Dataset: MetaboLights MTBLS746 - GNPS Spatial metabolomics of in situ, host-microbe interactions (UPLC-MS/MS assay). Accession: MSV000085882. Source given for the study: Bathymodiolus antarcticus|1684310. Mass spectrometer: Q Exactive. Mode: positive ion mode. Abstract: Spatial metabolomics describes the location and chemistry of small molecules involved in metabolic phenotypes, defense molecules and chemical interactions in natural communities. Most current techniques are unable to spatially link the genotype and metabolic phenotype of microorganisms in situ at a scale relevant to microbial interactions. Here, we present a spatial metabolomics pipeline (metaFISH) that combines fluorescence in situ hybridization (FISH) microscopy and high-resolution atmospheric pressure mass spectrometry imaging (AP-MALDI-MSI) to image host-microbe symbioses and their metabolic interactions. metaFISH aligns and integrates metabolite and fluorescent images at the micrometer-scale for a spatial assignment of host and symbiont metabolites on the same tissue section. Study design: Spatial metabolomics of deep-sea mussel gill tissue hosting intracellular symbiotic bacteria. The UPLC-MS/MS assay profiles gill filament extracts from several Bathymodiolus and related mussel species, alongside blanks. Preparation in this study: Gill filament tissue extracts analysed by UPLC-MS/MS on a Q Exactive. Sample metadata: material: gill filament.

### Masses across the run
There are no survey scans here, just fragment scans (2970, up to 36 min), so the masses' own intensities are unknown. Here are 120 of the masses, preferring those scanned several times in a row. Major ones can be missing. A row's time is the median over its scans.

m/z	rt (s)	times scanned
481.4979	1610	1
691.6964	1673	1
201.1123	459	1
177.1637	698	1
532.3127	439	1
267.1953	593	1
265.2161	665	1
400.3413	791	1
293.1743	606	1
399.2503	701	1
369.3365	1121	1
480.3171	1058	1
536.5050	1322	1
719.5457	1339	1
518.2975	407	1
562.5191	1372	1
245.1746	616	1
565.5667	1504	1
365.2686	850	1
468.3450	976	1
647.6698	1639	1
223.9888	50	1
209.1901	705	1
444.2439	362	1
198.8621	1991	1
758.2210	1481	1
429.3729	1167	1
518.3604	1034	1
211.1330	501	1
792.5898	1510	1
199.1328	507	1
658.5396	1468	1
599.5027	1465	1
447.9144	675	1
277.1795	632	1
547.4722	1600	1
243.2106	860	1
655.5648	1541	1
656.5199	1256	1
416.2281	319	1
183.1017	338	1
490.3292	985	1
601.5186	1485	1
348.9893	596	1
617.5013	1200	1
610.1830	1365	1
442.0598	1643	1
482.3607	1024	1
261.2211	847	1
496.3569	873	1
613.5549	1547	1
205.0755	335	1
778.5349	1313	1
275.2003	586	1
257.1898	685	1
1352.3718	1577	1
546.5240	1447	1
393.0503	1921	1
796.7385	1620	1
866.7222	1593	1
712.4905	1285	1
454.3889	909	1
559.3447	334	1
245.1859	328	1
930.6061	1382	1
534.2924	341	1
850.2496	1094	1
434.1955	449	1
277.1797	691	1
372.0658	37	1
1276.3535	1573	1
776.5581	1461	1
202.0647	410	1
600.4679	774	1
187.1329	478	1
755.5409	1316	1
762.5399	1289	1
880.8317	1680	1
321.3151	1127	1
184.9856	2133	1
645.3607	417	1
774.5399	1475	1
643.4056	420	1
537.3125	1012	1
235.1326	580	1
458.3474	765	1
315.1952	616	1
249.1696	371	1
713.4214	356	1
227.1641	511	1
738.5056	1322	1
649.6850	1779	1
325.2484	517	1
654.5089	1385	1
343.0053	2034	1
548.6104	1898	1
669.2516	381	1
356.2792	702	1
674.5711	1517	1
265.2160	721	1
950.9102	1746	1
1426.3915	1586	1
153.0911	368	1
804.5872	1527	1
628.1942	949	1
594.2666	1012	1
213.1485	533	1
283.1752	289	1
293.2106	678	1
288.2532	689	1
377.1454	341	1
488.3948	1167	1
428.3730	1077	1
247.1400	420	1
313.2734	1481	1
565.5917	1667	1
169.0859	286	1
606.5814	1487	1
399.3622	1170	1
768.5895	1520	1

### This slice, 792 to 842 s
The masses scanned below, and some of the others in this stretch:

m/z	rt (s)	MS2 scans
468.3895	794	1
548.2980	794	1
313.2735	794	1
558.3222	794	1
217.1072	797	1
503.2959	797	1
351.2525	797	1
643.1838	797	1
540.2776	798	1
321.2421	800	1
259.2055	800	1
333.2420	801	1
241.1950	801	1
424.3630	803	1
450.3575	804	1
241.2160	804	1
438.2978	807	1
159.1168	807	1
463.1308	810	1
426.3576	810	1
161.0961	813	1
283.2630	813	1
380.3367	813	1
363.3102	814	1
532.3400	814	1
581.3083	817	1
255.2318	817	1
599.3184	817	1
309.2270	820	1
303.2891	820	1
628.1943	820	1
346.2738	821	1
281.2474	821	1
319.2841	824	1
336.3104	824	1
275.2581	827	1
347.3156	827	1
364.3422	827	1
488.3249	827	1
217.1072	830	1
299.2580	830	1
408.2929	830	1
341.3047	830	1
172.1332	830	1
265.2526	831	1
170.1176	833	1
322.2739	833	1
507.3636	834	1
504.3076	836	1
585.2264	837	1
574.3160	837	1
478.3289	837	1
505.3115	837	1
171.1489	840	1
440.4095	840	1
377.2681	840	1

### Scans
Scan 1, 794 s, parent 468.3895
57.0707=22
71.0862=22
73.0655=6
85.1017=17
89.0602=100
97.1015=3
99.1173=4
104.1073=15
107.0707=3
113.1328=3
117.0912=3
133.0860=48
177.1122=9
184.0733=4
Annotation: [M+NH4]+ of C24H50O7; a weak lead is Hexaethylene glycol monododecyl ether, CCCCCCCCCCCCOCCOCCOCCOCCOCCOCCO or something close to it. Class: Organooxygen compounds.
Chance of each structure for C24H50O7 [M+NH4]+: Hexaethylene glycol monododecyl ether, CCCCCCCCCCCCOCCOCCOCCOCCOCCOCCO: 34%; not listed: 66%
Peak assignments: 57.0707 C4H9+; 71.0862 C5H11+; 73.0655 C4H9O+; 85.1017 C6H13+

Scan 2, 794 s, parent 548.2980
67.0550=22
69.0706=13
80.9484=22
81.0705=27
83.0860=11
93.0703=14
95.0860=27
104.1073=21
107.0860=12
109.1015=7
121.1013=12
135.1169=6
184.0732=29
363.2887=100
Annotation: Composition C26H47NO9P+; not identified further. Class: Glycerophospholipids.
Peak assignments: 67.0550 C5H7+; 69.0706 C5H9+; 81.0705 C6H9+; 83.0860 C6H11+; 93.0703 C7H9+; 95.0860 C7H11+; 104.1073 C5H14NO+; 107.0860 C8H11+; 109.1015 C8H13+; 121.1013 C9H13+; 135.1169 C10H15+; 184.0732 C5H15NO4P+

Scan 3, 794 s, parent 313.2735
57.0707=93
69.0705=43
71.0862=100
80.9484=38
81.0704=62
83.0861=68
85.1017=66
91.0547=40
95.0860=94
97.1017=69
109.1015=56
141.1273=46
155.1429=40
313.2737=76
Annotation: Probably MG 16:0, C19H38O4, as [M+H-H2O]+.
Peak assignments: 57.0707 C4H9+; 69.0705 C5H9+; 71.0862 C5H11+; 81.0704 C6H9+; 83.0861 C6H11+; 85.1017 C6H13+; 91.0547 C7H7+; 95.0860 C7H11+; 97.1017 C7H13+; 109.1015 C8H13+; 141.1273 C9H17O+ (loss of C10H20O2); 155.1429 C10H19O+ (loss of C9H18O2); 313.2737 C19H37O3+ precursor

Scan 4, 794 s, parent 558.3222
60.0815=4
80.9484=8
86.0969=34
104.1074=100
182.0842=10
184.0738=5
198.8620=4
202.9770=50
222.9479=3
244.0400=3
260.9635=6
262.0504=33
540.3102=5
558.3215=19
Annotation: By mass alone: 104.1074 C5H14NO+, 86.0969 C5H12N+. Commonly read as 104.1074 (choline), though other structures fit.

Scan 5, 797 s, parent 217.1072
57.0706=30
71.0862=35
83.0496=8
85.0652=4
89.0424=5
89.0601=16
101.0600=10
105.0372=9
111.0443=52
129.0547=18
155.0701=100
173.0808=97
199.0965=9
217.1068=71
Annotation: [M+H]+ of C10H16O5; a weak lead is Lactone G (AA-DEG), O=C1CCCCC(=O)OCCOCCO1 or something close to it.
Chance of each structure for C10H16O5 [M+H]+: Lactone G (AA-DEG), O=C1CCCCC(=O)OCCOCCO1: 30%; not listed: 70%
Peak assignments: 57.0706 C4H9+ (loss of C6H8O5); 71.0862 C5H11+ (loss of C5H6O5); 83.0496 C5H7O+ (loss of C5H10O4); 85.0652 C5H9O+ (loss of C5H8O4); 89.0601 C4H9O2+ (loss of C6H8O3); 101.0600 C5H9O2+ (loss of C5H8O3); 111.0443 C6H7O2+ (loss of C4H10O3); 129.0547 C6H9O3+ (loss of C4H8O2); 155.0701 C8H11O3+ (loss of C2H6O2); 173.0808 C8H13O4+ (loss of C2H4O); 199.0965 C10H15O4+ (loss of H2O); 217.1068 C10H17O5+ precursor

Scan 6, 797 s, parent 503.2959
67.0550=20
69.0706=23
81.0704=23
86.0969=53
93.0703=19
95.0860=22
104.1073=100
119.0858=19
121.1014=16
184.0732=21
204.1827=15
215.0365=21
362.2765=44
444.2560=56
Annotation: By mass alone: 121.1014 C9H13+, 119.0858 C9H11+, 104.1073 C5H14NO+, 95.0860 C7H11+, 93.0703 C7H9+, 86.0969 C5H12N+, 81.0704 C6H9+, 69.0706 C5H9+. Commonly read as 104.1073 (choline), though other structures fit.

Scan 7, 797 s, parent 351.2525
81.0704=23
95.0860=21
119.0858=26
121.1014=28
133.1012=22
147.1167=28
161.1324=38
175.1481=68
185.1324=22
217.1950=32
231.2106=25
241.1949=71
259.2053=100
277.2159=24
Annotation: Composition C21H35O4+; not identified further.
Peak assignments: 81.0704 C6H9+; 95.0860 C7H11+; 119.0858 C9H11+; 121.1014 C9H13+; 133.1012 C10H13+; 147.1167 C11H15+; 161.1324 C12H17+ (loss of C9H18O4); 175.1481 C13H19+ (loss of C8H16O4); 185.1324 C14H17+; 217.1950 C16H25+ (loss of C5H10O4); 231.2106 C17H27+ (loss of C4H8O4); 241.1949 C18H25+

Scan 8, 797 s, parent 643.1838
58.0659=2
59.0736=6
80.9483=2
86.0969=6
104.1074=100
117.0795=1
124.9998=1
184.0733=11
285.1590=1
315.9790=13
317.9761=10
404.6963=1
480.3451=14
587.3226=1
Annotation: By mass alone: 104.1074 C5H14NO+, 86.0969 C5H12N+. Commonly read as 104.1074 (choline), though other structures fit.

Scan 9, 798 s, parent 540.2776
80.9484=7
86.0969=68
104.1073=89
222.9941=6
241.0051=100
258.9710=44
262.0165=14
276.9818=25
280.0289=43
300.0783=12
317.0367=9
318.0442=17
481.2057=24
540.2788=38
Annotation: Mass differences fit C3H9N to 481.2057. By mass alone: 104.1073 C5H14NO+, 86.0969 C5H12N+. Commonly read as 104.1073 (choline), though other structures fit.

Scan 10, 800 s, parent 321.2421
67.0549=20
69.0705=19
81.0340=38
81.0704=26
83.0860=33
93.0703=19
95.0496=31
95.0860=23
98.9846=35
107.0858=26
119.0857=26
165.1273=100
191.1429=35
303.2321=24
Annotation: Composition C20H33O3+; not identified further.
Peak assignments: 67.0549 C5H7+; 69.0705 C5H9+; 81.0340 C5H5O+; 81.0704 C6H9+; 83.0860 C6H11+; 93.0703 C7H9+; 95.0496 C6H7O+; 95.0860 C7H11+; 107.0858 C8H11+; 119.0857 C9H11+; 165.1273 C11H17O+ (loss of C9H16O2); 191.1429 C13H19O+ (loss of C7H14O2); 303.2321 C20H31O2+ (loss of H2O)

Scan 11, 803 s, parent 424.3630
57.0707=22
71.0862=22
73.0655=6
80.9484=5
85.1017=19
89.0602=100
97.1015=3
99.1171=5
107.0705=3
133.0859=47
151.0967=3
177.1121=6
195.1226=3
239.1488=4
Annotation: Laureth-5, CCCCCCCCCCCCOCCOCCOCCOCCOCCO or a close isomer (C22H46O6, [M+NH4]+). Class: Organooxygen compounds.
Chance of each structure for C22H46O6 [M+NH4]+: Laureth-5, CCCCCCCCCCCCOCCOCCOCCOCCOCCO: 43%; CCCCCC(C)CCCCCOCCOCCOCCOCCOCCO: 7%; CCCCCCCCC(C)CCOCCOCCOCCOCCOCCO: 6%; CCCCCCC(C)CCCCOCCOCCOCCOCCOCCO: 3%; not listed: 41%
Peak assignments: 57.0707 C4H9+; 71.0862 C5H11+; 73.0655 C4H9O+; 85.1017 C6H13+; 99.1171 C7H15+; 239.1488 C10H23O6+ (loss of C12H27N)

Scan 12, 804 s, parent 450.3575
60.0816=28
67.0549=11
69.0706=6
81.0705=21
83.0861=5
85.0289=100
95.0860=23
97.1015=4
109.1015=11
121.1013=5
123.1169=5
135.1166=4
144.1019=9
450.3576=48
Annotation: Fragments are those of a acylcarnitine. Mass fits CAR 20:3, C27H47NO4, as [M+H]+.
Peak assignments: 60.0816 C3H10N+; 67.0549 C5H7+; 69.0706 C5H9+; 81.0705 C6H9+; 83.0861 C6H11+; 85.0289 C4H5O2+; 95.0860 C7H11+; 109.1015 C8H13+; 121.1013 C9H13+; 123.1169 C9H15+; 135.1166 C10H15+; 144.1019 C7H14NO2+; 450.3576 C27H48NO4+ precursor

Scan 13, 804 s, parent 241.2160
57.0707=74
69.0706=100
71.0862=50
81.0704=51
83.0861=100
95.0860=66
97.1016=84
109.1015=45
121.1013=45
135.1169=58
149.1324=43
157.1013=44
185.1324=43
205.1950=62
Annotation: Composition C15H29O2+; not identified further.
Peak assignments: 57.0707 C4H9+ (loss of C11H20O2); 69.0706 C5H9+ (loss of C10H20O2); 71.0862 C5H11+ (loss of C10H18O2); 81.0704 C6H9+ (loss of C9H20O2); 83.0861 C6H11+ (loss of C9H18O2); 95.0860 C7H11+ (loss of C8H18O2); 97.1016 C7H13+ (loss of C8H16O2); 109.1015 C8H13+ (loss of C7H16O2); 121.1013 C9H13+; 205.1950 C15H25+ (loss of 2 H2O)

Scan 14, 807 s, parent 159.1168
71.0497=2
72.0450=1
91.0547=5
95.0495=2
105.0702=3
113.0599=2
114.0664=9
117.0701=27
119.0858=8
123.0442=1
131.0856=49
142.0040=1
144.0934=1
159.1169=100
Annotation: Composition C12H15+; not identified further.
Peak assignments: 91.0547 C7H7+ (loss of C5H8); 105.0702 C8H9+ (loss of C4H6); 117.0701 C9H9+ (loss of C3H6); 119.0858 C9H11+ (loss of C3H4); 131.0856 C10H11+ (loss of C2H4); 159.1169 C12H15+ precursor

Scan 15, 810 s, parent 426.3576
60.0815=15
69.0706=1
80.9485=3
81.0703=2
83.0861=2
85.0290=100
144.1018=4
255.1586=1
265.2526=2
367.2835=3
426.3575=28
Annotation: Composition C25H48NO4+; not identified further. Class: Fatty Acyls.
Peak assignments: 60.0815 C3H10N+; 85.0290 C4H5O2+; 426.3575 C25H48NO4+ precursor

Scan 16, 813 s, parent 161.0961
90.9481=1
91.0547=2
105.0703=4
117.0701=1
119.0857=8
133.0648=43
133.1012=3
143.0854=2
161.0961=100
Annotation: Composition C11H13O+; not identified further.
Peak assignments: 91.0547 C7H7+ (loss of C4H6O); 105.0703 C8H9+ (loss of C3H4O); 119.0857 C9H11+ (loss of C2H2O); 133.0648 C9H9O+ (loss of C2H4); 133.1012 C10H13+ (loss of CO); 143.0854 C11H11+ (loss of H2O); 161.0961 C11H13O+ precursor

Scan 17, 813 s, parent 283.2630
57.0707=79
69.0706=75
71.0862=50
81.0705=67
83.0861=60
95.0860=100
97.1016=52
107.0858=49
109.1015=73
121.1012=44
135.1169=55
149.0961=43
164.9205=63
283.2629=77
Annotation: Likely formula C18H34O2 ([M+H]+, ion C18H35O2+).
Peak assignments: 57.0707 C4H9+; 69.0706 C5H9+; 71.0862 C5H11+; 81.0705 C6H9+; 83.0861 C6H11+; 95.0860 C7H11+ (loss of C11H24O2); 97.1016 C7H13+ (loss of C11H22O2); 107.0858 C8H11+; 109.1015 C8H13+ (loss of C10H22O2); 121.1012 C9H13+; 135.1169 C10H15+; 283.2629 C18H35O2+ precursor

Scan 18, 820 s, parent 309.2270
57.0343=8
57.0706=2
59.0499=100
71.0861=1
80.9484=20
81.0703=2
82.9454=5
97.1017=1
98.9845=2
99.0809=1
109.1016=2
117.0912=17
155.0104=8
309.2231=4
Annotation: Likely formula C15H32O6 ([M+H]+, ion C15H33O6+). Class: Organooxygen compounds.
Peak assignments: 57.0343 C3H5O+; 59.0499 C3H7O+; 117.0912 C6H13O2+ (loss of C9H20O4)

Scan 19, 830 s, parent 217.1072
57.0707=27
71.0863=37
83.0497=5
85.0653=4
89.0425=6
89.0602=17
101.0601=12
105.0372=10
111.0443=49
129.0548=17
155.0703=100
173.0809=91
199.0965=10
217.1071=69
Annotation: Composition C10H17O5+; not identified further.
Peak assignments: 57.0707 C4H9+ (loss of C6H8O5); 71.0863 C5H11+ (loss of C5H6O5); 83.0497 C5H7O+ (loss of C5H10O4); 85.0653 C5H9O+ (loss of C5H8O4); 89.0602 C4H9O2+ (loss of C6H8O3); 101.0601 C5H9O2+ (loss of C5H8O3); 111.0443 C6H7O2+ (loss of C4H10O3); 129.0548 C6H9O3+ (loss of C4H8O2); 155.0703 C8H11O3+ (loss of C2H6O2); 173.0809 C8H13O4+ (loss of C2H4O); 199.0965 C10H15O4+ (loss of H2O); 217.1071 C10H17O5+ precursor

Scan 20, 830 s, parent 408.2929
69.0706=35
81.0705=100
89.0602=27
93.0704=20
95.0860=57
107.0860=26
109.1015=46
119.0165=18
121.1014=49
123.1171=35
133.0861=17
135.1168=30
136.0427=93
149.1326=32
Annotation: Likely formula C24H41NO2S ([M+H]+, ion C24H42NO2S+). Class: Prenol lipids.
Chance of each structure for C24H41NO2S [M+H]+: COC(=O)C(N)CSCC=C(C)CCC=C(C)CCC=C(C)CCC=C(C)C: 37%; COC(=O)C(CS)NCC=C(C)CCC=C(C)CCC=C(C)CCC=C(C)C: 4%; COC(=O)C(N)CSC(C=C(C)CCC=C(C)C)CC=C(C)CCC=C(C)C: 3%; not listed: 56%
Peak assignments: 69.0706 C5H9+; 81.0705 C6H9+; 93.0704 C7H9+; 95.0860 C7H11+; 107.0860 C8H11+; 109.1015 C8H13+; 119.0165 C4H7O2S+; 121.1014 C9H13+; 123.1171 C9H15+; 135.1168 C10H15+; 136.0427 C4H10NO2S+; 149.1326 C11H17+

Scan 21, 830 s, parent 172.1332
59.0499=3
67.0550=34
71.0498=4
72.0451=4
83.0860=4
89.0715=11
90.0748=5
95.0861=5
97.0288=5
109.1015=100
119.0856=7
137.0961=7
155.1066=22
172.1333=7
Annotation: Composition C9H18NO2+; not identified further.
Peak assignments: 67.0550 C5H7+ (loss of C4H11NO2); 95.0861 C7H11+ (loss of C2H7NO2); 109.1015 C8H13+ (loss of CH5NO2); 119.0856 C9H11+ (loss of 2 H2O + NH3); 137.0961 C9H13O+ (loss of H2O + NH3); 155.1066 C9H15O2+ (loss of NH3); 172.1333 C9H18NO2+ precursor

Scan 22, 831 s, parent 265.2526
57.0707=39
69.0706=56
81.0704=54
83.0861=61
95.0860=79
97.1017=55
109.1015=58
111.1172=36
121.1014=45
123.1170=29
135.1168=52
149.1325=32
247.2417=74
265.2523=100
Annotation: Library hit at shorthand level: FA 18:1 | C18H34O2 | [M+H-H2O]+. Compound class: fatty acid.
Peak assignments: 57.0707 C4H9+; 69.0706 C5H9+ (loss of C13H24O); 81.0704 C6H9+ (loss of C12H24O); 83.0861 C6H11+ (loss of C12H22O); 95.0860 C7H11+ (loss of C11H22O); 97.1017 C7H13+ (loss of C11H20O); 109.1015 C8H13+ (loss of C10H20O); 111.1172 C8H15+ (loss of C10H18O); 121.1014 C9H13+ (loss of C9H20O); 123.1170 C9H15+ (loss of C9H18O); 135.1168 C10H15+ (loss of C8H18O); 149.1325 C11H17+ (loss of C7H16O); 265.2523 C18H33O+ precursor

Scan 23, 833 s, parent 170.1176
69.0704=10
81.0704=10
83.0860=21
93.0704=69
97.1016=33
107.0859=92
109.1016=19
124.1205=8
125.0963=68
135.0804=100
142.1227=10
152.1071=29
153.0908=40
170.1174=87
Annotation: Composition C9H16NO2+; not identified further.
Peak assignments: 69.0704 C5H9+ (loss of C4H7NO2); 81.0704 C6H9+ (loss of C3H7NO2); 83.0860 C6H11+ (loss of C3H5NO2); 93.0704 C7H9+ (loss of C2H7NO2); 97.1016 C7H13+ (loss of C2H3NO2); 107.0859 C8H11+ (loss of CH5NO2); 109.1016 C8H13+ (loss of CH3NO2); 125.0963 C8H13O+ (loss of CH3NO); 135.0804 C9H11O+ (loss of H2O + NH3); 142.1227 C8H16NO+ (loss of CO); 152.1071 C9H14NO+ (loss of H2O); 153.0908 C9H13O2+ (loss of NH3); 170.1174 C9H16NO2+ precursor

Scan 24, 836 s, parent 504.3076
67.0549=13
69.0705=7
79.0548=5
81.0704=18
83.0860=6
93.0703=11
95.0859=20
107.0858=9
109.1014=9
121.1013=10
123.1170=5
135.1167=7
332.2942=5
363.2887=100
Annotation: [M+H]+ of LPE 20:3, C25H46NO7P (rule-based lipid annotation).
Peak assignments: 67.0549 C5H7+; 69.0705 C5H9+; 79.0548 C6H7+; 81.0704 C6H9+; 83.0860 C6H11+; 93.0703 C7H9+; 95.0859 C7H11+; 107.0858 C8H11+; 109.1014 C8H13+; 121.1013 C9H13+; 123.1170 C9H15+; 135.1167 C10H15+

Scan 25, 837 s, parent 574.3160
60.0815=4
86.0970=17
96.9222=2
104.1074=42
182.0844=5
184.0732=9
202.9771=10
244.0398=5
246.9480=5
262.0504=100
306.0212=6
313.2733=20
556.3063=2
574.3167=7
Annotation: By mass alone: 104.1074 C5H14NO+, 86.0970 C5H12N+. Commonly read as 104.1074 (choline), though other structures fit.

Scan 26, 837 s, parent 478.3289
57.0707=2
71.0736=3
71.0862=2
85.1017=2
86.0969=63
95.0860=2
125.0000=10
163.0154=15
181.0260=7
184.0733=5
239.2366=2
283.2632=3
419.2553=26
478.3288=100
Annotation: Probably LPC 16:0, C24H50NO7P, as [M+H-H2O]+.
Peak assignments: 86.0969 C5H12N+; 125.0000 C2H6O4P+; 163.0154 C5H8O4P+; 181.0260 C5H10O5P+; 184.0733 C5H15NO4P+; 283.2632 C18H35O2+ (loss of C6H14NO4P); 478.3288 C24H49NO6P+ precursor

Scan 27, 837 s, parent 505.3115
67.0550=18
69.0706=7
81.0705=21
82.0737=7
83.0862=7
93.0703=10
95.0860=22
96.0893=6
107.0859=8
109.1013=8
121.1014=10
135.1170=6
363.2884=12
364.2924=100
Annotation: Composition C25H47NO7P+; not identified further. The selected precursor is its M+1 isotope peak.

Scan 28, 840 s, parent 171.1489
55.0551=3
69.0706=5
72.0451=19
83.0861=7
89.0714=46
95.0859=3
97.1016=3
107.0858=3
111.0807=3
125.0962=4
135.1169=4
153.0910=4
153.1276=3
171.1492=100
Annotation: [M+H]+ of C9H18N2O; a weak lead is 3-Cyclohexyl-1,1-dimethylurea, CN(C)C(=O)NC1CCCCC1 or something close to it.
Chance of each structure for C9H18N2O [M+H]+: 3-Cyclohexyl-1,1-dimethylurea, CN(C)C(=O)NC1CCCCC1: 30%; not listed: 70%
Peak assignments: 55.0551 C4H7+ (loss of C5H12N2O); 69.0706 C5H9+ (loss of C4H10N2O); 72.0451 C3H6NO+ (loss of C6H13N); 83.0861 C6H11+ (loss of C3H8N2O); 89.0714 C3H9N2O+ (loss of C6H10); 95.0859 C7H11+ (loss of C2H8N2O); 97.1016 C7H13+ (loss of C2H6N2O); 107.0858 C8H11+; 111.0807 C7H11O+ (loss of C2H8N2); 125.0962 C8H13O+ (loss of CH6N2); 171.1492 C9H19N2O+ precursor

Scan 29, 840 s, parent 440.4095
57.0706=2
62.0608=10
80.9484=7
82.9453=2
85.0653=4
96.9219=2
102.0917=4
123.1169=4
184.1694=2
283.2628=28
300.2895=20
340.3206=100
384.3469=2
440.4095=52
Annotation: Likely formula C27H53NO3 ([M+H]+, ion C27H54NO3+).

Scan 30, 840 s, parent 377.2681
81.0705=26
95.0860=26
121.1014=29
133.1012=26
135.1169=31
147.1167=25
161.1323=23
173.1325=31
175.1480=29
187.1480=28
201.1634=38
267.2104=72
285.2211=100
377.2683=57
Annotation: Composition C23H37O4+; not identified further.
Peak assignments: 81.0705 C6H9+; 95.0860 C7H11+; 121.1014 C9H13+; 133.1012 C10H13+; 135.1169 C10H15+; 147.1167 C11H15+; 161.1323 C12H17+; 173.1325 C13H17+; 175.1480 C13H19+; 187.1480 C14H19+ (loss of C9H18O4); 201.1634 C15H21+ (loss of C8H16O4); 377.2683 C23H37O4+ precursor

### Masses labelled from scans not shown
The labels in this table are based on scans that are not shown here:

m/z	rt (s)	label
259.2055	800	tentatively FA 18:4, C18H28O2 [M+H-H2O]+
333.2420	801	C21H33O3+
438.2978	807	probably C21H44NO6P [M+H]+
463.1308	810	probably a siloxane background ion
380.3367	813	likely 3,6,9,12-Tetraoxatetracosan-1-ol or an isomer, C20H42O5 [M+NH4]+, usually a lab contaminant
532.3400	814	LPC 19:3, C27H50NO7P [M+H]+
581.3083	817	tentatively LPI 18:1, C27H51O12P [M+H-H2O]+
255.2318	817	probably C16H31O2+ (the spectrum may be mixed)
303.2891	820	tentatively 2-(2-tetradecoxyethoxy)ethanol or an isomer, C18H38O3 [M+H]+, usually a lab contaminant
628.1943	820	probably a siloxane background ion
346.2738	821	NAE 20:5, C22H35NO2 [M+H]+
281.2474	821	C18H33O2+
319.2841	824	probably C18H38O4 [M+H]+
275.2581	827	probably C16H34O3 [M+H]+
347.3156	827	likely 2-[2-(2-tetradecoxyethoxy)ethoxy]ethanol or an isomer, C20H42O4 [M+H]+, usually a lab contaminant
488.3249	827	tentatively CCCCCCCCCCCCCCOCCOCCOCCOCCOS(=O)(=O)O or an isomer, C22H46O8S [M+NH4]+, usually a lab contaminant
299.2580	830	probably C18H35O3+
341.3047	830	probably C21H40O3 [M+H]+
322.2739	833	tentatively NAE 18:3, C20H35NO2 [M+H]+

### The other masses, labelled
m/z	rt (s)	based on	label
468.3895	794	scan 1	tentatively Hexaethylene glycol monododecyl ether or an isomer, C24H50O7 [M+NH4]+, usually a lab contaminant
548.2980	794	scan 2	C26H47NO9P+
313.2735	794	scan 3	likely MG 16:0, C19H38O4 [M+H-H2O]+
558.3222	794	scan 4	not assigned
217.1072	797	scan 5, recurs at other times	tentatively Lactone G (AA-DEG) or an isomer, C10H16O5 [M+H]+, usually a lab contaminant (perhaps background, or a peak's tail)
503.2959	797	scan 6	not assigned
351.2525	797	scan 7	C21H35O4+
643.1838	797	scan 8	not assigned
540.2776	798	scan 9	not assigned
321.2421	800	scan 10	C20H33O3+
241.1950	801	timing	probably [M+H-2H2O]+ of the molecule that gives 259.2055 (tentatively FA 18:4)
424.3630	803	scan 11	Laureth-5 or an isomer, C22H46O6 [M+NH4]+, usually a lab contaminant
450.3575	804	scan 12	CAR 20:3, C27H47NO4 [M+H]+
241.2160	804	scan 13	C15H29O2+
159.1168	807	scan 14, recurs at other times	C12H15+ (perhaps background, or a peak's tail)
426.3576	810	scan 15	C25H48NO4+
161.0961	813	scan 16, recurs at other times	C11H13O+ (perhaps background, or a peak's tail)
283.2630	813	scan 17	probably C18H34O2 [M+H]+
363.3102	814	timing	probably [M+H]+ of the molecule that gives 380.3367 (likely 3,6,9,12-Tetraoxatetracosan-1-ol or an isomer), usually a lab contaminant
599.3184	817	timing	probably [M+H]+ of the molecule that gives 581.3083 (tentatively LPI 18:1)
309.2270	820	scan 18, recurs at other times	probably C15H32O6 [M+H]+ (perhaps background, or a peak's tail)
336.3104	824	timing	probably [M+NH4]+ of the molecule that gives 319.2841 (C18H38O4)
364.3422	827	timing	probably [M+NH4]+ of the molecule that gives 347.3156 (likely 2-[2-(2-tetradecoxyethoxy)ethoxy]ethanol or an isomer), usually a lab contaminant
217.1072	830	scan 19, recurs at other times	C10H17O5+ (perhaps background, or a peak's tail)
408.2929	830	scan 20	probably C24H41NO2S [M+H]+
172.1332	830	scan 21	C9H18NO2+
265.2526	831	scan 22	putatively FA 18:1, C18H34O2 [M+H-H2O]+
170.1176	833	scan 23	C9H16NO2+
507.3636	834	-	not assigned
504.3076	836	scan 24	LPE 20:3, C25H46NO7P [M+H]+
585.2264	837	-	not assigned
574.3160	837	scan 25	not assigned
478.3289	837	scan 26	likely LPC 16:0, C24H50NO7P [M+H-H2O]+
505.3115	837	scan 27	perhaps an isotope peak of C25H47NO7P+
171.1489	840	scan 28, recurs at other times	tentatively 3-Cyclohexyl-1,1-dimethylurea or an isomer, C9H18N2O [M+H]+ (perhaps background, or a peak's tail)
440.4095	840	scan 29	probably C27H53NO3 [M+H]+
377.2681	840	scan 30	C23H37O4+

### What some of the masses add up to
- At 800 s, 2 masses probably come from one molecule, tentatively FA 18:4 (C18H28O2): 259.2055 [M+H-H2O]+ and 241.1950 [M+H-2H2O]+.
- At 813 s, 2 masses probably come from one molecule, likely 3,6,9,12-Tetraoxatetracosan-1-ol or an isomer (C20H42O5), usually a lab contaminant: 380.3367 [M+NH4]+ and 363.3102 [M+H]+.
- At 817 s, 2 masses probably come from one molecule, tentatively LPI 18:1 (C27H51O12P): 581.3083 [M+H-H2O]+ and 599.3184 [M+H]+.
- At 824 s, 2 masses probably come from one molecule, C18H38O4: 319.2841 [M+H]+ and 336.3104 [M+NH4]+.
- At 827 s, 2 masses probably come from one molecule, likely 2-[2-(2-tetradecoxyethoxy)ethoxy]ethanol or an isomer (C20H42O4), usually a lab contaminant: 347.3156 [M+H]+ and 364.3422 [M+NH4]+.